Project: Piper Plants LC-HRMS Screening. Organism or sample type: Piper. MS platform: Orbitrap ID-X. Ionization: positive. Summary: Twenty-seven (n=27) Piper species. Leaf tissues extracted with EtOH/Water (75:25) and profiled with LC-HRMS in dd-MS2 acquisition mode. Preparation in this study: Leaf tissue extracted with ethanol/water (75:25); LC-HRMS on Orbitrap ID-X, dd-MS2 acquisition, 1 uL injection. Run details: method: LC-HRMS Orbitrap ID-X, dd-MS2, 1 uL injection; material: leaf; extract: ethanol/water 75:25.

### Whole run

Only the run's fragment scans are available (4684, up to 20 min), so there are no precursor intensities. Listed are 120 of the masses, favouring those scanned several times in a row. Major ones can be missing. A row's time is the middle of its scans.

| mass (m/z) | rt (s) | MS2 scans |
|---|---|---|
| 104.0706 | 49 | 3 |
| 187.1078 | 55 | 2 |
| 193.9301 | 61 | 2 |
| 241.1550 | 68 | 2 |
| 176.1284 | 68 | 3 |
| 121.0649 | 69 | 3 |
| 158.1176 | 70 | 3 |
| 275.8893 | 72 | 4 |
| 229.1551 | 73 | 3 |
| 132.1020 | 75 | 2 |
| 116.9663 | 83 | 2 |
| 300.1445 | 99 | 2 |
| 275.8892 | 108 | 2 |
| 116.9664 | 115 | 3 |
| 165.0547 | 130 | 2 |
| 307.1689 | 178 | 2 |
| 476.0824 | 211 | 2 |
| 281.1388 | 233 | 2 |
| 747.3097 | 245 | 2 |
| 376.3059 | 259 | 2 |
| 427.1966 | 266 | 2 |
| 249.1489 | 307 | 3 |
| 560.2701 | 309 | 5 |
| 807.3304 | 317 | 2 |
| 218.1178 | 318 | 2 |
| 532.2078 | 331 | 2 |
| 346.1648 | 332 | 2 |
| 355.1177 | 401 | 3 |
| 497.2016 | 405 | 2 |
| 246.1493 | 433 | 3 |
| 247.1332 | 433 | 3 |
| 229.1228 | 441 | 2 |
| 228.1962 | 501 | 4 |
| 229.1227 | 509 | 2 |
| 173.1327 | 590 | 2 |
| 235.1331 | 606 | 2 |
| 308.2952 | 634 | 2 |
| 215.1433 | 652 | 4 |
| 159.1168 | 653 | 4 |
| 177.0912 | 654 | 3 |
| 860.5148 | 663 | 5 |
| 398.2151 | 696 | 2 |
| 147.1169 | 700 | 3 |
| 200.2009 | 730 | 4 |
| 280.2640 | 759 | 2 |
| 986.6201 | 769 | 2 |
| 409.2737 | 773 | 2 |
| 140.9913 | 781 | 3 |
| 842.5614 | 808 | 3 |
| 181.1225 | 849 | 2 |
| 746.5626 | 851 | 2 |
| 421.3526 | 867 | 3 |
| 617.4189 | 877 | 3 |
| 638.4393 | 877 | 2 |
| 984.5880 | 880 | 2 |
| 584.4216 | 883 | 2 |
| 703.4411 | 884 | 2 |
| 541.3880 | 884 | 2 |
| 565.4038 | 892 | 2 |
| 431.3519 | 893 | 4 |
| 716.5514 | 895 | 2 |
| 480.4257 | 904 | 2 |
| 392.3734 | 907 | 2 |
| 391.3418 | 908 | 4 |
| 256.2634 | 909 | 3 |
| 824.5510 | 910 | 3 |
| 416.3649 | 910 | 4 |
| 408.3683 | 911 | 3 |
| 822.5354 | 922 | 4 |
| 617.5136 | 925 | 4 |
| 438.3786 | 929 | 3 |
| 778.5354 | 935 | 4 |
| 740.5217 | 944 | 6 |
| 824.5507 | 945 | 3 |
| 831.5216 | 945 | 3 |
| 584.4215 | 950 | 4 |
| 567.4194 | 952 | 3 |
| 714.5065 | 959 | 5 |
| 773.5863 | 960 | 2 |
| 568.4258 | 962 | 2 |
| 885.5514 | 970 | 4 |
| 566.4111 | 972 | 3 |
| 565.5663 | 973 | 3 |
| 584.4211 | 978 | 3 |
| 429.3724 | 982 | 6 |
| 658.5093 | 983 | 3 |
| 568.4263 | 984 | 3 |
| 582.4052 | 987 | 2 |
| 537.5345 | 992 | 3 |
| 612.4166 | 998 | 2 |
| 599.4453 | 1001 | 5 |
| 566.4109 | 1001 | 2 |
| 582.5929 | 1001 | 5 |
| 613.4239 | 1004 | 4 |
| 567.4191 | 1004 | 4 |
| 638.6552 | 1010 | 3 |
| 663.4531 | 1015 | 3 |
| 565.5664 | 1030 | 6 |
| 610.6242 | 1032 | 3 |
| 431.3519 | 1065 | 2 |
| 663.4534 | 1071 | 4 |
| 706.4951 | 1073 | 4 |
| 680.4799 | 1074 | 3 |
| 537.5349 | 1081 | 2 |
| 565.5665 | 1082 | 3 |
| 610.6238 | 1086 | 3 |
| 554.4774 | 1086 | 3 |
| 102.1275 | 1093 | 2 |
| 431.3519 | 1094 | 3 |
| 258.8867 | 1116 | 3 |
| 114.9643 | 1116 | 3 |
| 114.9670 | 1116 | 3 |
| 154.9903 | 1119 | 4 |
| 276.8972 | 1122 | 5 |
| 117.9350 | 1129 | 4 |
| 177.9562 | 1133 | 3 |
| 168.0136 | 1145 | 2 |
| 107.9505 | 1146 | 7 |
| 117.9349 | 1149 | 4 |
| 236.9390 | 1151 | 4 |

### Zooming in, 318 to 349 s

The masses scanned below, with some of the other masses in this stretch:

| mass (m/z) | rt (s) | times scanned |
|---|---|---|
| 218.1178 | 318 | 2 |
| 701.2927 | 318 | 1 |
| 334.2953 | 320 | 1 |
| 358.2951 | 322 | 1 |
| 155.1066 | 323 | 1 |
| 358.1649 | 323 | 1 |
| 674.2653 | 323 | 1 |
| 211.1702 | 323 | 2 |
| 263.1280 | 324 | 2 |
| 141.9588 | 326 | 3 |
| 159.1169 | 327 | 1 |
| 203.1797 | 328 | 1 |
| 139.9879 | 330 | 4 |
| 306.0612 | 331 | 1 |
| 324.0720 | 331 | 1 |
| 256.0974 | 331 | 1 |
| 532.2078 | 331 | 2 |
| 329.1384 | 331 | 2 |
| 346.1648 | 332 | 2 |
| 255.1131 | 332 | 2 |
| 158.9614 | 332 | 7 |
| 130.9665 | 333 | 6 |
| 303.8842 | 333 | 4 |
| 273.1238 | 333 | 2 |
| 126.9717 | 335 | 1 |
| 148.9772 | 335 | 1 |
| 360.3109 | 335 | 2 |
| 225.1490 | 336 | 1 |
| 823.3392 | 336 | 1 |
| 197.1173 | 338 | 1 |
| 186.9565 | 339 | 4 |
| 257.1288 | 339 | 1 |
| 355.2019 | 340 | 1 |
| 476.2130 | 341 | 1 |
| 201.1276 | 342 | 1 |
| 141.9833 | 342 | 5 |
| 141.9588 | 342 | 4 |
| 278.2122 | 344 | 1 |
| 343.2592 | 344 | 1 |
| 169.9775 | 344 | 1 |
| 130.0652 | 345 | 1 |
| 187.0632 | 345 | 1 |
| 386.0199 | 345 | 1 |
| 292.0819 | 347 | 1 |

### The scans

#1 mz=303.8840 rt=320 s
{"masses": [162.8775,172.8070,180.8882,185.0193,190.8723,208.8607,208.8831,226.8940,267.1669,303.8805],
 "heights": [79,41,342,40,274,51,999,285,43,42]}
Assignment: Reads as inorganic or metal-containing ion.

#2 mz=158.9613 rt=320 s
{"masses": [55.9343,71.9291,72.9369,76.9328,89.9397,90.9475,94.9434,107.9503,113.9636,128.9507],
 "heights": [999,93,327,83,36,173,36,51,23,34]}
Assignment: Reads as salt cluster ion.

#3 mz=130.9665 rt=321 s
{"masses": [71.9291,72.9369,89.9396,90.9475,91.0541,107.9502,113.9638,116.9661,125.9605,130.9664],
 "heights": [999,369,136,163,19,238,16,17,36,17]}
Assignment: Reads as inorganic or metal-containing ion.

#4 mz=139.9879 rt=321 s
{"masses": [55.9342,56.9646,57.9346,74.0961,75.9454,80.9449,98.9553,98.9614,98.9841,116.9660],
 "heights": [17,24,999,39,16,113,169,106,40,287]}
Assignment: Reads as inorganic or metal-containing ion.

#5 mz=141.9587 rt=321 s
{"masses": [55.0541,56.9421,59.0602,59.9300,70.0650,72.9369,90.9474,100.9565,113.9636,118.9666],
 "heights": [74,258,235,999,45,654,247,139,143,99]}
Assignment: Reads as inorganic or metal-containing ion.

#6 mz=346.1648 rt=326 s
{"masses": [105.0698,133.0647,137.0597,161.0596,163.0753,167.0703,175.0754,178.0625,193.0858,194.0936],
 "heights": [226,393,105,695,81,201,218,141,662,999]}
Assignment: Ion formula C19H24NO5+; adduct and structure open.
Peak assignments:
  m/z 105.0698 C8H9+
  m/z 133.0647 C9H9O+
  m/z 137.0597 C8H9O2+
  m/z 161.0596 C10H9O2+
  m/z 163.0753 C10H11O2+
  m/z 167.0703 C9H11O3+
  m/z 175.0754 C11H11O2+
  m/z 178.0625 C10H10O3+•
  m/z 193.0858 C11H13O3+
  m/z 194.0936 C11H14O3+•

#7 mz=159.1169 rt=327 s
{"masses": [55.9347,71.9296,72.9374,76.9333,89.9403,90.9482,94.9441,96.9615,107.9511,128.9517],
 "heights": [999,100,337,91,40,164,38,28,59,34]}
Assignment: Reads as inorganic or metal-containing ion.

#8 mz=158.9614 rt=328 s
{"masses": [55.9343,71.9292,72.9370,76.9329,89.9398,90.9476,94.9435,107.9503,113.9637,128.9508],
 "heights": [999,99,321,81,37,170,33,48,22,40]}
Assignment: Reads as salt cluster ion.

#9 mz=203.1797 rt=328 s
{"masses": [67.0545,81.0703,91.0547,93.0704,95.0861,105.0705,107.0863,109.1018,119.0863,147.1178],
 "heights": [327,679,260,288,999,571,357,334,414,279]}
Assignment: Ion formula C15H23+; adduct and structure open.
Peak assignments:
  m/z 67.0545 C5H7+
  m/z 81.0703 C6H9+
  m/z 91.0547 C7H7+
  m/z 93.0704 C7H9+
  m/z 95.0861 C7H11+
  m/z 105.0705 C8H9+ (C7H14 lost)
  m/z 107.0863 C8H11+ (C7H12 lost)
  m/z 109.1018 C8H13+ (C7H10 lost)

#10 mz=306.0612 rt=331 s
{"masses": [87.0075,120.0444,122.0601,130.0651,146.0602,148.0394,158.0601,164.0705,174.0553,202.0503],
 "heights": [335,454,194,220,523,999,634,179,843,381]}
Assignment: Ion formula probably C14H12NO7+.
Ranked candidates for C14H11NO7 [M+H]+:
  Cc1c(C(=O)C(=O)O)c2ccccn2c1C(=O)OCC(=O)O (in silico), p=6%
  COc1ccc2oc(=O)c(NC=C(C(=O)O)C(=O)O)cc2c1, p=4%
  COc1ccc2cc(NC=C(C(=O)O)C(=O)O)c(=O)oc2c1, p=3%
  none of these, p=87%
Peak assignments:
  m/z 87.0075 C3H3O3+
  m/z 120.0444 C7H6NO+
  m/z 122.0601 C7H8NO+
  m/z 130.0651 C9H8N+
  m/z 146.0602 C9H8NO+
  m/z 148.0394 C8H6NO2+
  m/z 158.0601 C10H8NO+
  m/z 174.0553 C10H8NO2+
  m/z 202.0503 C11H8NO3+

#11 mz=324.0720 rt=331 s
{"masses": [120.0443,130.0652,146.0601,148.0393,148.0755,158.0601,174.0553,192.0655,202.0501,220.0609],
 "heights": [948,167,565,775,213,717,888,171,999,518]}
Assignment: Ion formula probably C14H14NO8+. This ion alone may not settle the call.
Peak assignments:
  m/z 120.0443 C7H6NO+
  m/z 130.0652 C9H8N+
  m/z 146.0601 C9H8NO+
  m/z 148.0393 C8H6NO2+
  m/z 148.0755 C9H10NO+
  m/z 158.0601 C10H8NO+
  m/z 174.0553 C10H8NO2+
  m/z 192.0655 C10H10NO3+
  m/z 202.0501 C11H8NO3+
  m/z 220.0609 C11H10NO4+

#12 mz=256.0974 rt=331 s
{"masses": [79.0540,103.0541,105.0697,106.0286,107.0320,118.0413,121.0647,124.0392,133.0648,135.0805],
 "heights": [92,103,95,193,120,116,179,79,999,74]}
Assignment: Ion formula probably C15H14NO3+.
Peak assignments:
  m/z 79.0540 C6H7+
  m/z 103.0541 C8H7+
  m/z 105.0697 C8H9+
  m/z 106.0286 C6H4NO+
  m/z 118.0413 C8H6O+•
  m/z 121.0647 C8H9O+
  m/z 124.0392 C6H6NO2+
  m/z 133.0648 C9H9O+
  m/z 135.0805 C9H11O+

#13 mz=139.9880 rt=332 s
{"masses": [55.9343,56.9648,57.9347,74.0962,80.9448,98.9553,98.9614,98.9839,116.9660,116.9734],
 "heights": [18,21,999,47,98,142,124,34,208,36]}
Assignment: Reads as inorganic or metal-containing ion.

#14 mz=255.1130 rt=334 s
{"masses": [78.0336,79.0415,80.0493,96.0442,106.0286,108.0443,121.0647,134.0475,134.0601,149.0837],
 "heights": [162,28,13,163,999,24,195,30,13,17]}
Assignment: [M+H-H2O]+ of C15H16N2O3; best candidate, uncertain: COc1ccc(C(O)CNC(=O)c2cccnc2)cc1.
Ranked candidates:
  COc1ccc(C(O)CNC(=O)c2cccnc2)cc1 as [M+H-H2O]+, p=51%
  N-[(Z)-2-(4-methoxyphenyl)ethenyl]pyridine-3-carboxamide, COc1ccc(C=CNC(=O)c2cccnc2)cc1 as [M+H]+, p=7%
  none of these, p=42%
Peak assignments:
  m/z 78.0336 C5H4N+
  m/z 96.0442 C5H6NO+
  m/z 106.0286 C6H4NO+
  m/z 121.0647 C8H9O+

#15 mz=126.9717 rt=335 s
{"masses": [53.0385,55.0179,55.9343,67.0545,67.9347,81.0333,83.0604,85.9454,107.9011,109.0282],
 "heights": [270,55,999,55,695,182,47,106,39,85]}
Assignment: Reads as iron adduct ion (FeC3H5NO+).

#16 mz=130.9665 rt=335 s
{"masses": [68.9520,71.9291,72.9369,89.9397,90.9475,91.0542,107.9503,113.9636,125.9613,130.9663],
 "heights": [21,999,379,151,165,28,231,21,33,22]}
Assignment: Reads as inorganic or metal-containing ion.

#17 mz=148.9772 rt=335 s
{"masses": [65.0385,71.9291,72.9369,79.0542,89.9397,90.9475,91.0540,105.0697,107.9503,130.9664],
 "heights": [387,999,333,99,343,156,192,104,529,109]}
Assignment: Reads as inorganic or metal-containing ion.

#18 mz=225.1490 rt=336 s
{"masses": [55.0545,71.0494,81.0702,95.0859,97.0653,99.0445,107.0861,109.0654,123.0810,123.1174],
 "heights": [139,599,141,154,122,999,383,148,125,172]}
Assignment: Likely formula C13H20O3 ([M+H]+, ion C13H21O3+).
Peak assignments:
  m/z 55.0545 C4H7+
  m/z 71.0494 C4H7O+
  m/z 81.0702 C6H9+
  m/z 95.0859 C7H11+
  m/z 97.0653 C6H9O+
  m/z 99.0445 C5H7O2+
  m/z 107.0861 C8H11+
  m/z 109.0654 C7H9O+
  m/z 123.0810 C8H11O+
  m/z 123.1174 C9H15+

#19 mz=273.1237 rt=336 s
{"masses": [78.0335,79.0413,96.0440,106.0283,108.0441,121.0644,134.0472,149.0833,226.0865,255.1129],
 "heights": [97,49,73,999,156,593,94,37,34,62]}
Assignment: [M+H]+ of C15H16N2O3; a weak lead is COc1ccc(C(O)CNC(=O)c2cccnc2)cc1 or something close to it. Likely class: Pyridines and derivatives.
Ranked candidates for C15H16N2O3 [M+H]+:
  COc1ccc(C(O)CNC(=O)c2cccnc2)cc1, p=33%
  none of these, p=67%
Peak assignments:
  m/z 78.0335 C5H4N+
  m/z 96.0440 C5H6NO+
  m/z 106.0283 C6H4NO+
  m/z 108.0441 C6H6NO+
  m/z 121.0644 C8H9O+
  m/z 255.1129 C15H15N2O2+ (H2O lost)

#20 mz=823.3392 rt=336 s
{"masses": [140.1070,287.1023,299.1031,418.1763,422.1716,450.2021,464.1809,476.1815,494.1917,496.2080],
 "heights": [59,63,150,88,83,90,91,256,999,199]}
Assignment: By mass alone: 140.1070 C8H14NO+. No formula scored well. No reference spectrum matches.

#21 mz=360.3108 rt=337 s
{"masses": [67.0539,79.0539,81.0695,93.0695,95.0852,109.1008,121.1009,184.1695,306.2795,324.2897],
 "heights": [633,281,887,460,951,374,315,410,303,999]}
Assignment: Ion formula C20H42NO4+; adduct and structure open.
Peak assignments:
  m/z 67.0539 C5H7+
  m/z 79.0539 C6H7+
  m/z 81.0695 C6H9+
  m/z 93.0695 C7H9+
  m/z 95.0852 C7H11+
  m/z 109.1008 C8H13+
  m/z 121.1009 C9H13+
  m/z 184.1695 C11H22NO+
  m/z 306.2795 C20H36NO+ (3 H2O lost)
  m/z 324.2897 C20H38NO2+ (2 H2O lost)

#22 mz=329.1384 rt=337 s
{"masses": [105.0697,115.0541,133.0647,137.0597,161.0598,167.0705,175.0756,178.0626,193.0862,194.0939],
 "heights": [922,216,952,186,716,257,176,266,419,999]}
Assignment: Ion formula C19H21O5+; adduct and structure open.
Peak assignments:
  m/z 105.0697 C8H9+
  m/z 115.0541 C9H7+
  m/z 133.0647 C9H9O+
  m/z 137.0597 C8H9O2+
  m/z 161.0598 C10H9O2+
  m/z 167.0705 C9H11O3+
  m/z 175.0756 C11H11O2+
  m/z 178.0626 C10H10O3+•
  m/z 193.0862 C11H13O3+
  m/z 194.0939 C11H14O3+•

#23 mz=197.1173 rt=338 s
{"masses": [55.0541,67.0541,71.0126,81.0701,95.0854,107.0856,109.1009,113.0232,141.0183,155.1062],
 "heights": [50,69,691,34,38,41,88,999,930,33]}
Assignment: Ion formula C11H17O3+; adduct and structure open.
Ranked candidates for C11H16O3 [M+H]+:
  Hexyl 2-furoate, CCCCCCOC(=O)c1ccco1, p=25%
  none of these, p=75%
Peak assignments:
  m/z 55.0541 C4H7+
  m/z 67.0541 C5H7+
  m/z 71.0126 C3H3O2+
  m/z 107.0856 C8H11+ (C3H6O3 lost)
  m/z 109.1009 C8H13+ (C3H4O3 lost)
  m/z 113.0232 C5H5O3+ (C6H12 lost)

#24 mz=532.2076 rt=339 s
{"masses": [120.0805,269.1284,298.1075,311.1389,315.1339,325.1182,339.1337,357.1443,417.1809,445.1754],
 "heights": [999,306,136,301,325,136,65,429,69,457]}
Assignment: Likely formula C29H29N3O7 ([M+H]+, ion C29H30N3O7+). Likely class: Carboxylic acids and derivatives.
Ranked candidates for C29H29N3O7 [M+H]+:
  CC(=O)NC1Cc2cccc(c2)Oc2cc(ccc2O)CC(C(=O)O)NC(=O)C(Cc2ccccc2)NC1=O (in silico), p=9%
  CC(=O)NC1Cc2ccc(cc2)Oc2cc(ccc2O)CC(C(=O)O)NC(=O)C(Cc2ccccc2)NC1=O (in silico), p=3%
  none of these, p=88%
Peak assignments:
  m/z 120.0805 C8H10N+
  m/z 269.1284 C16H17N2O2+
  m/z 298.1075 C17H16NO4+
  m/z 311.1389 C18H19N2O3+
  m/z 315.1339 C17H19N2O4+
  m/z 325.1182 C18H17N2O4+
  m/z 339.1337 C19H19N2O4+
  m/z 357.1443 C19H21N2O5+
  m/z 417.1809 C25H25N2O4+
  m/z 445.1754 C26H25N2O5+ (C3H5NO2 lost)

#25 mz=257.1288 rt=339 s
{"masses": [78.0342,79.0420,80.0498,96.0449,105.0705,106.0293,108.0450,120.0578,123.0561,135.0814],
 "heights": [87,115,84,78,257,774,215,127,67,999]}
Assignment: Ion formula C15H17N2O2+; adduct and structure open. Likely class: Pyridines and derivatives.
Peak assignments:
  m/z 78.0342 C5H4N+
  m/z 79.0420 C5H5N+•
  m/z 80.0498 C5H6N+
  m/z 96.0449 C5H6NO+
  m/z 105.0705 C8H9+
  m/z 106.0293 C6H4NO+
  m/z 108.0450 C6H6NO+
  m/z 120.0578 C8H8O+•
  m/z 123.0561 C6H7N2O+

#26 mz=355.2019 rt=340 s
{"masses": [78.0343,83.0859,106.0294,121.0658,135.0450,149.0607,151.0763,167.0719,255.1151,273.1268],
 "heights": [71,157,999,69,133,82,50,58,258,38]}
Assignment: Ion formula probably C21H27N2O3+.
Peak assignments:
  m/z 78.0343 C5H4N+
  m/z 83.0859 C6H11+
  m/z 106.0294 C6H4NO+

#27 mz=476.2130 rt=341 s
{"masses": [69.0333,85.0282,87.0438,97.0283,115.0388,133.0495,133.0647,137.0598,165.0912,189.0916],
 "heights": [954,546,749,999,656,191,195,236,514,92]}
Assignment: Likely formula C21H30O11 ([M+NH4]+, ion C21H34NO11+). Likely class: Organooxygen compounds.
Ranked candidates for C21H30O11 [M+NH4]+:
  2-Methoxy-4-allylphenyl 6-O-apio-furanosyl-glucopyranoside, C=CCc1ccc(OC2OC(COC3OCC(O)(CO)C3O)C(O)C(O)C2O)c(OC)c1, p=50%
  Gein, C=CCc1ccc(OC2OC(COC3OCC(O)C(O)C3O)C(O)C(O)C2O)c(OC)c1, p=4%
  none of these, p=46%
Peak assignments:
  m/z 69.0333 C4H5O+
  m/z 85.0282 C4H5O2+
  m/z 87.0438 C4H7O2+
  m/z 97.0283 C5H5O2+
  m/z 115.0388 C5H7O3+
  m/z 133.0495 C5H9O4+
  m/z 133.0647 C9H9O+
  m/z 137.0598 C8H9O2+
  m/z 165.0912 C10H13O2+
  m/z 189.0916 C12H13O2+

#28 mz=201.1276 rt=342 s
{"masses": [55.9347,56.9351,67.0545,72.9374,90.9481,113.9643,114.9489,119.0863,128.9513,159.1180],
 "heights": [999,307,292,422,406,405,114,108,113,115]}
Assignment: Reads as inorganic or metal-containing ion.

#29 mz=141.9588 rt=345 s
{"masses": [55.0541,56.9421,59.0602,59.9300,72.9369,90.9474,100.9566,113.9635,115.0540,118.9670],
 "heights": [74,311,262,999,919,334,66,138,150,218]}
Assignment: Reads as inorganic or metal-containing ion.

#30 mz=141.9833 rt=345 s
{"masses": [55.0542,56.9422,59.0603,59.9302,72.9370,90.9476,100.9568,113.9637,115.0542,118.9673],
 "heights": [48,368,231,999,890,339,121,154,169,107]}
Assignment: Reads as inorganic or metal-containing ion.

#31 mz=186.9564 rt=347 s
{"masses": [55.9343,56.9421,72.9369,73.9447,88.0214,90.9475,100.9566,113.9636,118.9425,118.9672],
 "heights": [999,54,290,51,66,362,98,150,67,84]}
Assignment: Reads as inorganic or metal-containing ion.

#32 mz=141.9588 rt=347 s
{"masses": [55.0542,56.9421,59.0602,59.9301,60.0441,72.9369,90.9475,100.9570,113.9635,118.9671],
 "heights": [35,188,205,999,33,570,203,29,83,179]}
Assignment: Reads as inorganic or metal-containing ion.

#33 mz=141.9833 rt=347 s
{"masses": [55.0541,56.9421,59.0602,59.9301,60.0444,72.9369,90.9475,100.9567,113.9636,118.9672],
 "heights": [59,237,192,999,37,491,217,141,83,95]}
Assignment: Reads as inorganic or metal-containing ion.

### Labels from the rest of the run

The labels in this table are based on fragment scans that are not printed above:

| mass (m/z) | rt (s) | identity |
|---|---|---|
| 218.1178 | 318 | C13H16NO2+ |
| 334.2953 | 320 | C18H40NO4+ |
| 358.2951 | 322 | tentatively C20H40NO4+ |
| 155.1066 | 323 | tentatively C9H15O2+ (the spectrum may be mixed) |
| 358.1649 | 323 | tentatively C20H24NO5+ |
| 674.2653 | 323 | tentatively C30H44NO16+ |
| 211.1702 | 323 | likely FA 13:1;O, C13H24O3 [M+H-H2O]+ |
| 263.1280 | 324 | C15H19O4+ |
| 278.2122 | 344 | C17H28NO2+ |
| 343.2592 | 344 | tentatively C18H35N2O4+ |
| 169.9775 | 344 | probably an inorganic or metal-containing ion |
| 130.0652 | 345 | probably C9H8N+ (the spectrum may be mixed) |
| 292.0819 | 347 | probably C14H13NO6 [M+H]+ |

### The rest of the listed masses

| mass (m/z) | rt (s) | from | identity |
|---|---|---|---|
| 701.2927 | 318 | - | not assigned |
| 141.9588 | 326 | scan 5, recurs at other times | probably an inorganic or metal-containing ion (perhaps background, or a peak's tail) |
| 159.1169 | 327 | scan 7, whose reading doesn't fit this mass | not assigned |
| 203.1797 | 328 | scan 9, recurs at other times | C15H23+ (perhaps background, or a peak's tail) |
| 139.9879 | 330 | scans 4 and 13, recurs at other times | probably an inorganic or metal-containing ion (perhaps background, or a peak's tail) |
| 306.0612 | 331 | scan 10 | tentatively C14H12NO7+ |
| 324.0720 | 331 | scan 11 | tentatively C14H14NO8+ |
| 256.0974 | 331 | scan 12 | tentatively C15H14NO3+ |
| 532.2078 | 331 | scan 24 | probably C29H29N3O7 [M+H]+ |
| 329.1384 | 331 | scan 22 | C19H21O5+ |
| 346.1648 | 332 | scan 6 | C19H24NO5+ |
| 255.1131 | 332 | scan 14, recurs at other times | tentatively COc1ccc(C(O)CNC(=O)c2cccnc2)cc1, C15H16N2O3 [M+H-H2O]+ (perhaps background, or a peak's tail) |
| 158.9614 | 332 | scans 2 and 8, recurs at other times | probably a salt cluster ion (perhaps background, or a peak's tail) |
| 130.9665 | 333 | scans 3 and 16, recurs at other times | probably an inorganic or metal-containing ion (perhaps background, or a peak's tail) |
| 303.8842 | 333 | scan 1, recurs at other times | probably an inorganic or metal-containing ion (perhaps background, or a peak's tail) |
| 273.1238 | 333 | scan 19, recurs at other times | tentatively COc1ccc(C(O)CNC(=O)c2cccnc2)cc1 or an isomer, C15H16N2O3 [M+H]+ (perhaps background, or a peak's tail) |
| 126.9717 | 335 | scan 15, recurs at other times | probably an iron adduct ion (perhaps background, or a peak's tail) |
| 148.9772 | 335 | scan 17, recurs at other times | probably an inorganic or metal-containing ion (perhaps background, or a peak's tail) |
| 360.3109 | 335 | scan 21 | C20H42NO4+ |
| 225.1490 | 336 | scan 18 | probably C13H20O3 [M+H]+ |
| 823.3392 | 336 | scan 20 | not assigned |
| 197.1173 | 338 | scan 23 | C11H17O3+ |
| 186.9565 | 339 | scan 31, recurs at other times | probably an inorganic or metal-containing ion (perhaps background, or a peak's tail) |
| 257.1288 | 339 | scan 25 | C15H17N2O2+ |
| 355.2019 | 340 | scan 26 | tentatively C21H27N2O3+ |
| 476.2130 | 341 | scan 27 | probably C21H30O11 [M+NH4]+ |
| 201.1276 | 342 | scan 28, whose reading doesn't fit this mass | not assigned |
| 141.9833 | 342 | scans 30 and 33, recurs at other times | probably an inorganic or metal-containing ion (perhaps background, or a peak's tail) |
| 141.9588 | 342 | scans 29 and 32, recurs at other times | probably an inorganic or metal-containing ion (perhaps background, or a peak's tail) |
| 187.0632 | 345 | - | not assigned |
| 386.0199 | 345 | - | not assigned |